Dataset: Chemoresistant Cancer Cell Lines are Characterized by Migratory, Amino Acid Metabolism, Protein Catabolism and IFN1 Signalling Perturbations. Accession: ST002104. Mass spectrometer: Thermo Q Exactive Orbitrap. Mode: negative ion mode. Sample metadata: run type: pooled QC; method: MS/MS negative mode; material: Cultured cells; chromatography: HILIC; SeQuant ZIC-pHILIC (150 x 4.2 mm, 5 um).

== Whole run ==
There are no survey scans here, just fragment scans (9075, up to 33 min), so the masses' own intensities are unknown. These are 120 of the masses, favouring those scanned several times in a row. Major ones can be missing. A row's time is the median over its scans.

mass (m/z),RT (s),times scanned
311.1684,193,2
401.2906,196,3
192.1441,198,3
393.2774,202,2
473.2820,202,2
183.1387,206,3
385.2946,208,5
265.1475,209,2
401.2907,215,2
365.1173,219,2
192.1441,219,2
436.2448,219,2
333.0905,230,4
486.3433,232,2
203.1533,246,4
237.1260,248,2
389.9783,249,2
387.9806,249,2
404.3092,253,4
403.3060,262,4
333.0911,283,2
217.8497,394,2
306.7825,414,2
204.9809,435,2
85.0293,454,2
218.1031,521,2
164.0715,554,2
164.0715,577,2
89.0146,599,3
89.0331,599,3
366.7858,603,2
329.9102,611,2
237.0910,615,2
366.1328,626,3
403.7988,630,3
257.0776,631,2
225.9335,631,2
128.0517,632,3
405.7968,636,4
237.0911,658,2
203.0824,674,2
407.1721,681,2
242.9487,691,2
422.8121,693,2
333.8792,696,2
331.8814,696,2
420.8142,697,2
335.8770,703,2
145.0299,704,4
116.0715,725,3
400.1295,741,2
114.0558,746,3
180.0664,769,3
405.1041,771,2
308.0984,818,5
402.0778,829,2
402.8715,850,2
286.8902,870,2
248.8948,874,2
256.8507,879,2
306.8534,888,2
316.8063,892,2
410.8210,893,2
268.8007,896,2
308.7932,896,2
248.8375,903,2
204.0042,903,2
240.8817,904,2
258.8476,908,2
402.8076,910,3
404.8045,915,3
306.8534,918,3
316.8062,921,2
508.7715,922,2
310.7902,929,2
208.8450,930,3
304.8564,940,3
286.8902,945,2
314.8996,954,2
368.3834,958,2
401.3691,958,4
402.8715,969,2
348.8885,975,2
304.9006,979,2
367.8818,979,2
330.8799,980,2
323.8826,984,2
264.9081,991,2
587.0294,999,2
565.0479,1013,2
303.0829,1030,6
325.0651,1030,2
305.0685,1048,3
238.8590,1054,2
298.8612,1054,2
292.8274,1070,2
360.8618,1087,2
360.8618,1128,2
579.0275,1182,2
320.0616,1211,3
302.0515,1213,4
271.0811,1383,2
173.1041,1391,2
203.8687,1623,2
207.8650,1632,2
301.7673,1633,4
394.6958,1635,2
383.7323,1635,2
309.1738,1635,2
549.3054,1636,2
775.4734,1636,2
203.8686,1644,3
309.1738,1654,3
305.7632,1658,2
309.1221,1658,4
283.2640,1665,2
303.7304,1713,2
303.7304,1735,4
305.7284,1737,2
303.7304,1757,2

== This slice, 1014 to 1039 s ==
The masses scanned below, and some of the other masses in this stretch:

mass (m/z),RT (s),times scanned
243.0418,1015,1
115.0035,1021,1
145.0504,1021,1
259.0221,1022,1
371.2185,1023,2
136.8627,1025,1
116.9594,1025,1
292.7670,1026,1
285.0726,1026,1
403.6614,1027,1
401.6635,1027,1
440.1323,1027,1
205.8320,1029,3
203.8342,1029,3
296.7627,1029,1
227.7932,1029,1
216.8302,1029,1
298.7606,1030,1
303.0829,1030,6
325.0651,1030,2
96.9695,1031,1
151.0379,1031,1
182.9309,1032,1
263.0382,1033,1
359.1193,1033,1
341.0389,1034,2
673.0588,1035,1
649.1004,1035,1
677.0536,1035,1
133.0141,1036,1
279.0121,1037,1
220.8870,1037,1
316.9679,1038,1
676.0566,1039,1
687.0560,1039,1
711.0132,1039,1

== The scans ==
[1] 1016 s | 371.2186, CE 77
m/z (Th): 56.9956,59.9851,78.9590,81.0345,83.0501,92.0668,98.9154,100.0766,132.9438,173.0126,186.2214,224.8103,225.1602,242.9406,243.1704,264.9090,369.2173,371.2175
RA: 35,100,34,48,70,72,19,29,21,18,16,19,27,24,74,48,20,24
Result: Mass differences fit C6H10O4 to 225.1602. No formula scored well. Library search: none.

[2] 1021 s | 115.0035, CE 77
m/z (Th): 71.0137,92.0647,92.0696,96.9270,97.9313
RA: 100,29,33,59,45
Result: Likely formula C4H4O4 ([M-H]-, ion C4H3O4-). The spectrum may be mixed.

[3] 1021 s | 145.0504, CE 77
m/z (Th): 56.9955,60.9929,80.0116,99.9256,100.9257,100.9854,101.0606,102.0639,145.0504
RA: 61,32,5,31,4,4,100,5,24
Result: Ion formula C6H9O4-; adduct and structure open.
Assigned peaks:
  145.0504 C6H9O4- (precursor)
  101.0606 C5H9O2-
  60.9929 CHO3-

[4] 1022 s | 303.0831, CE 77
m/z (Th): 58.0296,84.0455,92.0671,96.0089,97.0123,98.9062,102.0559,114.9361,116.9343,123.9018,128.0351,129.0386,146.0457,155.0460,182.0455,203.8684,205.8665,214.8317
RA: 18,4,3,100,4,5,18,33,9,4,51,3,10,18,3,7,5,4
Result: Likely spaglumic acid, CC(=O)NC(CC(=O)O)C(=O)NC(CCC(=O)O)C(=O)O or a close isomer (C11H16N2O8, [M-H]-).
Assigned peaks:
  155.0460 C6H7N2O3-
  146.0457 C5H8NO4-
  128.0351 C5H6NO3-
  102.0559 C4H8NO2-
  96.0089 C4H2NO2-
  84.0455 C4H6NO-
  58.0296 C2H4NO-

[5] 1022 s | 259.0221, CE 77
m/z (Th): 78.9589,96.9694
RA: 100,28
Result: Likely formula C6H13O9P ([M-H]-, ion C6H12O9P-).
Assigned peaks:
  96.9694 H2O4P-
  78.9589 O3P-

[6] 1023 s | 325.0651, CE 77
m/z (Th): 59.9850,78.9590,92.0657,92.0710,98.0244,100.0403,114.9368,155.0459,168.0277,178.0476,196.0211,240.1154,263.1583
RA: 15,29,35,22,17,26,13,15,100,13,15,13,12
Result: Elutes with scan 4, and together they fit one molecule, C11H16N2O8, as [M-H]- there and [M+Na-2H]- here. Likely spaglumic acid, CC(=O)NC(CC(=O)O)C(=O)NC(CCC(=O)O)C(=O)O or a close isomer (C11H16N2O8, [M+Na-2H]-). Class: Carboxylic acids and derivatives. This ion alone may not settle the call.
Assigned peaks:
  178.0476 C7H9NNaO3-
  168.0277 C5H7NNaO4-
  155.0459 C6H7N2O3-
  100.0403 C4H6NO2-
  98.0244 C4H4NO2-
  92.0710 C3H10NO2-

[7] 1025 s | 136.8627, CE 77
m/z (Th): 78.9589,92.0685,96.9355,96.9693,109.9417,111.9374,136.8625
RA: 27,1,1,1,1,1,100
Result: Likely inorganic or metal-containing ion.

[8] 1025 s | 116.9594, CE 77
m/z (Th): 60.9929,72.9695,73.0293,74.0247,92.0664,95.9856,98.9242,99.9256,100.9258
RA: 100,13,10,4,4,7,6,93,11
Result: Likely inorganic or metal-containing ion.

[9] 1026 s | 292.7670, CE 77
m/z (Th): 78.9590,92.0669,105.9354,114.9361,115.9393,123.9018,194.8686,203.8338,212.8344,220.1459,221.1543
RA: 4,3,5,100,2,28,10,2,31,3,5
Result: Likely inorganic or metal-containing ion.

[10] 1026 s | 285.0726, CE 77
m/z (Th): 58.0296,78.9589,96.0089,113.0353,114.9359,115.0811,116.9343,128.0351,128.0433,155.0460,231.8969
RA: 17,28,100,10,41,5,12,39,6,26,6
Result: Comes out with scan 4, and the two masses fit one molecule, C11H16N2O8, as [M-H]- there and [M-H-H2O]- here. The ion is then C11H13N2O7-.
Assigned peaks:
  155.0460 C6H7N2O3-
  128.0351 C5H6NO3-
  113.0353 C4H5N2O2-
  96.0089 C4H2NO2-
  58.0296 C2H4NO-

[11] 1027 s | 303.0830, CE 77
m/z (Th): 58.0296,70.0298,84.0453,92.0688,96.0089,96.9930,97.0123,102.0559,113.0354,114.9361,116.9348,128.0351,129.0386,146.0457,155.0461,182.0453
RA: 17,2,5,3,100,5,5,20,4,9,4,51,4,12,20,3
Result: C11H16N2O8, [M-H]-: spaglumic acid or an isomer (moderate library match). N(C(C)=O)C(CC(=O)O)C(=O)NC(CCC(=O)O)C(=O)O. Compound class: Organic acids and derivatives > Carboxylic acids and derivatives.
Assigned peaks:
  182.0453 C8H8NO4-
  155.0461 C6H7N2O3-
  146.0457 C5H8NO4-
  128.0351 C5H6NO3-
  113.0354 C4H5N2O2-
  102.0559 C4H8NO2-
  96.9930 C4HO3-
  96.0089 C4H2NO2-
  84.0453 C4H6NO-
  70.0298 C3H4NO-
  58.0296 C2H4NO-

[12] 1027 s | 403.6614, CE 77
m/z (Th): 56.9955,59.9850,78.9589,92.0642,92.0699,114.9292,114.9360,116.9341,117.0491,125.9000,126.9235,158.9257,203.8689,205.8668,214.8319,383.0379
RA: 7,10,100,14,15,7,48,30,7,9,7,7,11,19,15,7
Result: Likely inorganic or metal-containing ion.

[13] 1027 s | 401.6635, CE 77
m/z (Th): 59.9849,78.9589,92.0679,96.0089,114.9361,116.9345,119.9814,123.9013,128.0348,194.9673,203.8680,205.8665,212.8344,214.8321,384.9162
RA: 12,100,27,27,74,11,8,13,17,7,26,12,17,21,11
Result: Likely inorganic or metal-containing ion.

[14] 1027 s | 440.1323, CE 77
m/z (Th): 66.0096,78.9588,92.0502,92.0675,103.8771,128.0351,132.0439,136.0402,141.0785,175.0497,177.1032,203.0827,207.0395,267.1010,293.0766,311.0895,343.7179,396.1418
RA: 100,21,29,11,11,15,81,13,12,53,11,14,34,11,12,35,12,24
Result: Likely folic acid, Nc1nc(=O)c2nc(CNc3ccc(C(=O)NC(CCC(=O)O)C(=O)O)cc3)cnc2[nH]1 (C19H19N7O6, [M-H]-). Class: Carboxylic acids and derivatives.
Possible structures for C19H19N7O6 [M-H]- (probability):
  folic acid, Nc1nc(=O)c2nc(CNc3ccc(C(=O)NC(CCC(=O)O)C(=O)O)cc3)cnc2[nH]1: 0.74
  Nc1nc2ncc(CNc3ccc(C(=O)C(CC(N)C(=O)O)C(=O)O)cc3)nc2c(=O)[nH]1: 0.09
  Nc1nc2nc(CNc3ccc(C(=O)NC(CCC(=O)O)C(=O)O)cc3)cnc2c(=O)[nH]1: 0.03
  other: 0.14
Assigned peaks:
  396.1418 C18H18N7O4-
  311.0895 C14H11N6O3-
  293.0766 C13H13N2O6-
  267.1010 C15H13N3O2-•
  207.0395 C7H5N5O3-•
  203.0827 C11H11N2O2-
  177.1032 C10H13N2O-
  175.0497 C7H5N5O-•
  141.0785 C5H9N4O-
  136.0402 C7H6NO2-
  132.0439 C6H4N4-•
  128.0351 C5H6NO3-
  92.0502 C6H6N-

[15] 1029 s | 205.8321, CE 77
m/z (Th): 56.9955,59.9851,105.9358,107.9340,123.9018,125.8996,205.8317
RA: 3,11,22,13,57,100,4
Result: Likely inorganic or metal-containing ion.

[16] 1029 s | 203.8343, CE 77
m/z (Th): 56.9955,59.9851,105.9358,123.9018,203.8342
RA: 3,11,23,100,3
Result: Likely inorganic or metal-containing ion.

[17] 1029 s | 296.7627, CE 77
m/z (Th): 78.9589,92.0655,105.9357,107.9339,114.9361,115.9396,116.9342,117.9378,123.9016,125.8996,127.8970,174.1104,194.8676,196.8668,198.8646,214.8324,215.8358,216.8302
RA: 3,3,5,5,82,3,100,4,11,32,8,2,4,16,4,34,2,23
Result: Likely inorganic or metal-containing ion.

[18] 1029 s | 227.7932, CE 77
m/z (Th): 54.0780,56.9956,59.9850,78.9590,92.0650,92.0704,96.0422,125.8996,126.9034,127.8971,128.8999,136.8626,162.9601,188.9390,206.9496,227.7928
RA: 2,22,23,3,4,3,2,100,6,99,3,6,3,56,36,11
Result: Likely inorganic or metal-containing ion.

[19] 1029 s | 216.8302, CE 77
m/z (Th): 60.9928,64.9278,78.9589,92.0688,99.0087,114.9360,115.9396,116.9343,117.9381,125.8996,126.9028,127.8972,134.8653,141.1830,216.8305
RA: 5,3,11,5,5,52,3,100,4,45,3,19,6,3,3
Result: Likely inorganic or metal-containing ion.

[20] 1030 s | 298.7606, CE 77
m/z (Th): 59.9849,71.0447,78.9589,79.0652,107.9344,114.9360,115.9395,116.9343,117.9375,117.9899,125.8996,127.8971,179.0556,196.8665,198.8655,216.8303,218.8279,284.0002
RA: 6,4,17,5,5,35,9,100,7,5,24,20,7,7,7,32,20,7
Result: Likely inorganic or metal-containing ion.

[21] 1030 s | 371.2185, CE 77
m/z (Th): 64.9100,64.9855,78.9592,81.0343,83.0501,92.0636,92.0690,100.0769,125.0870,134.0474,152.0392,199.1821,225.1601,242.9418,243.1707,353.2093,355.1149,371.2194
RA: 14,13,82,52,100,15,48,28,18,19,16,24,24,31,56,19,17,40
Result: Tentatively O=C(O)CCCCC(=O)NCCCCCCNC(=O)CCCCC(=O)O or a related isomer (C18H32N2O6, [M-H]-).
Possible structures for C18H32N2O6 [M-H]- (probability):
  O=C(O)CCCCC(=O)NCCCCCCNC(=O)CCCCC(=O)O: 0.37
  other: 0.63
Assigned peaks:
  371.2194 C18H31N2O6- (precursor)
  243.1707 C12H23N2O3-
  225.1601 C12H21N2O2-
  199.1821 C11H23N2O-
  134.0474 C7H6N2O-•
  100.0769 C5H10NO-
  92.0636 C7H8-•
  83.0501 C5H7O-
  81.0343 C5H5O-

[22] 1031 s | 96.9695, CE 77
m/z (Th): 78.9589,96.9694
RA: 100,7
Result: Likely inorganic or metal-containing ion.

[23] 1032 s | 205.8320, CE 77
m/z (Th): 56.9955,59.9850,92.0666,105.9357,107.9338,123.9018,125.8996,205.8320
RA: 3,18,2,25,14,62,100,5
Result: Likely inorganic or metal-containing ion.

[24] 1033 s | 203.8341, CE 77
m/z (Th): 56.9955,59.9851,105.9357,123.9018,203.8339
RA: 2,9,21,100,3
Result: Likely inorganic or metal-containing ion.

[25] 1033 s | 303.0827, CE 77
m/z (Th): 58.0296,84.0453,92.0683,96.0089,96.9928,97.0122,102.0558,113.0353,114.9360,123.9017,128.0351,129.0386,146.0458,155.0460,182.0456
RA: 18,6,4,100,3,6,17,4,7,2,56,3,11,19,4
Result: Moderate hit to spaglumic acid, CC(=O)NC(CC(=O)O)C(=O)NC(CCC(=O)O)C(=O)O; C11H16N2O8 as [M-H]-. The formula is firmer than the structure.
Assigned peaks:
  182.0456 C8H8NO4-
  155.0460 C6H7N2O3-
  146.0458 C5H8NO4-
  128.0351 C5H6NO3-
  113.0353 C4H5N2O2-
  102.0558 C4H8NO2-
  96.9928 C4HO3-
  96.0089 C4H2NO2-
  84.0453 C4H6NO-
  58.0296 C2H4NO-

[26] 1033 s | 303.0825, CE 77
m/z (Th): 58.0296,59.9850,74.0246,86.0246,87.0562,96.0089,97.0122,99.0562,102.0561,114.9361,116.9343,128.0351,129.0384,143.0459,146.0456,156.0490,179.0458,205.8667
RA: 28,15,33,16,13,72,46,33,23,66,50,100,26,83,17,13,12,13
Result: Likely spaglumic acid, CC(=O)NC(CC(=O)O)C(=O)NC(CCC(=O)O)C(=O)O or a close isomer (C11H16N2O8, [M-H]-). This scan alone may not settle the call.
Assigned peaks:
  179.0458 C8H7N2O3-
  146.0456 C5H8NO4-
  143.0459 C5H7N2O3-
  128.0351 C5H6NO3-
  102.0561 C4H8NO2-
  99.0562 C4H7N2O-
  96.0089 C4H2NO2-
  87.0562 C3H7N2O-
  86.0246 C3H4NO2-
  74.0246 C2H4NO2-
  58.0296 C2H4NO-

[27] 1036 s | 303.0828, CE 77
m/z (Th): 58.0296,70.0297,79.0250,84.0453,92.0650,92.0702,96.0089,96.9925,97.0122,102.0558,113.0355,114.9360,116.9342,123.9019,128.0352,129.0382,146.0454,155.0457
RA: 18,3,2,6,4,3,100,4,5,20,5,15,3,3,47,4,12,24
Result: Tentative: spaglumic acid (C11H16N2O8, [M-H]-), CC(=O)NC(CC(=O)O)C(=O)NC(CCC(=O)O)C(=O)O, or a close isomer.
Assigned peaks:
  155.0457 C6H7N2O3-
  146.0454 C5H8NO4-
  128.0352 C5H6NO3-
  113.0355 C4H5N2O2-
  102.0558 C4H8NO2-
  96.9925 C4HO3-
  96.0089 C4H2NO2-
  84.0453 C4H6NO-
  70.0297 C3H4NO-
  58.0296 C2H4NO-

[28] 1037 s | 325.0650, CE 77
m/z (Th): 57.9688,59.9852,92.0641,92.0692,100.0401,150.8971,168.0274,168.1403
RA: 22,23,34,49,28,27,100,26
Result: This mass peaks at the same time as that of scan 4, and the two masses fit one molecule, C11H16N2O8, as [M-H]- there and [M+Na-2H]- here. So this ion is probably C11H14N2NaO8-.

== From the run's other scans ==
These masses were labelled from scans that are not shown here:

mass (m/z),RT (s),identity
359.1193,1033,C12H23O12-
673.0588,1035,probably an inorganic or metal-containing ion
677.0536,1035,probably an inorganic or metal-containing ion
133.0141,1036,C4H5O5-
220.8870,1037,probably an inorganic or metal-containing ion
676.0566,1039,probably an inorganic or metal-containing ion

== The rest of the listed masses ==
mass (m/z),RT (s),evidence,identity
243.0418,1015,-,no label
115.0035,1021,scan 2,probably C4H4O4 [M-H]- (the spectrum may be mixed)
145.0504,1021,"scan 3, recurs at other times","C6H9O4- (perhaps background, or a peak's tail)"
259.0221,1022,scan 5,probably C6H13O9P [M-H]-
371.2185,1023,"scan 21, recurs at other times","tentatively O=C(O)CCCCC(=O)NCCCCCCNC(=O)CCCCC(=O)O or an isomer, C18H32N2O6 [M-H]-, usually a lab contaminant (perhaps background, or a peak's tail)"
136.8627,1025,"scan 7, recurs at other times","probably an inorganic or metal-containing ion (perhaps background, or a peak's tail)"
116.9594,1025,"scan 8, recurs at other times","probably an inorganic or metal-containing ion (perhaps background, or a peak's tail)"
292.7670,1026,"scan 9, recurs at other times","probably an inorganic or metal-containing ion (perhaps background, or a peak's tail)"
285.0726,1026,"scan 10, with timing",probably [M-H-H2O]- of the molecule that gives 303.0829 (likely spaglumic acid or an isomer)
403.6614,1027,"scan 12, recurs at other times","probably an inorganic or metal-containing ion (perhaps background, or a peak's tail)"
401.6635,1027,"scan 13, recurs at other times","probably an inorganic or metal-containing ion (perhaps background, or a peak's tail)"
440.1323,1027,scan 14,"likely folic acid, C19H19N7O6 [M-H]-"
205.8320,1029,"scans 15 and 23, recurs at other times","probably an inorganic or metal-containing ion (perhaps background, or a peak's tail)"
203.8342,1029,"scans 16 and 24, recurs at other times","probably an inorganic or metal-containing ion (perhaps background, or a peak's tail)"
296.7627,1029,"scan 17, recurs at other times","probably an inorganic or metal-containing ion (perhaps background, or a peak's tail)"
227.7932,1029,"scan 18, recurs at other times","probably an inorganic or metal-containing ion (perhaps background, or a peak's tail)"
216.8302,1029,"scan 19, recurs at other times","probably an inorganic or metal-containing ion (perhaps background, or a peak's tail)"
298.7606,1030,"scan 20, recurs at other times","probably an inorganic or metal-containing ion (perhaps background, or a peak's tail)"
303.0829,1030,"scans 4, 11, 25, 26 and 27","likely spaglumic acid or an isomer, C11H16N2O8 [M-H]-"
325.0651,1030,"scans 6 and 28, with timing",probably [M+Na-2H]- of the molecule that gives 303.0829 (likely spaglumic acid or an isomer)
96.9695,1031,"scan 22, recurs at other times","probably an inorganic or metal-containing ion (perhaps background, or a peak's tail)"
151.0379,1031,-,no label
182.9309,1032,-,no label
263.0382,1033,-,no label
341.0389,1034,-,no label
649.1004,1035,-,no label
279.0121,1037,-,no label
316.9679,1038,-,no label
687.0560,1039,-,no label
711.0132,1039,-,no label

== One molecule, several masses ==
- At 1030 s, 3 masses probably come from one molecule, likely spaglumic acid or an isomer (C11H16N2O8): 303.0829 [M-H]-, 325.0651 [M+Na-2H]- and 285.0726 [M-H-H2O]-.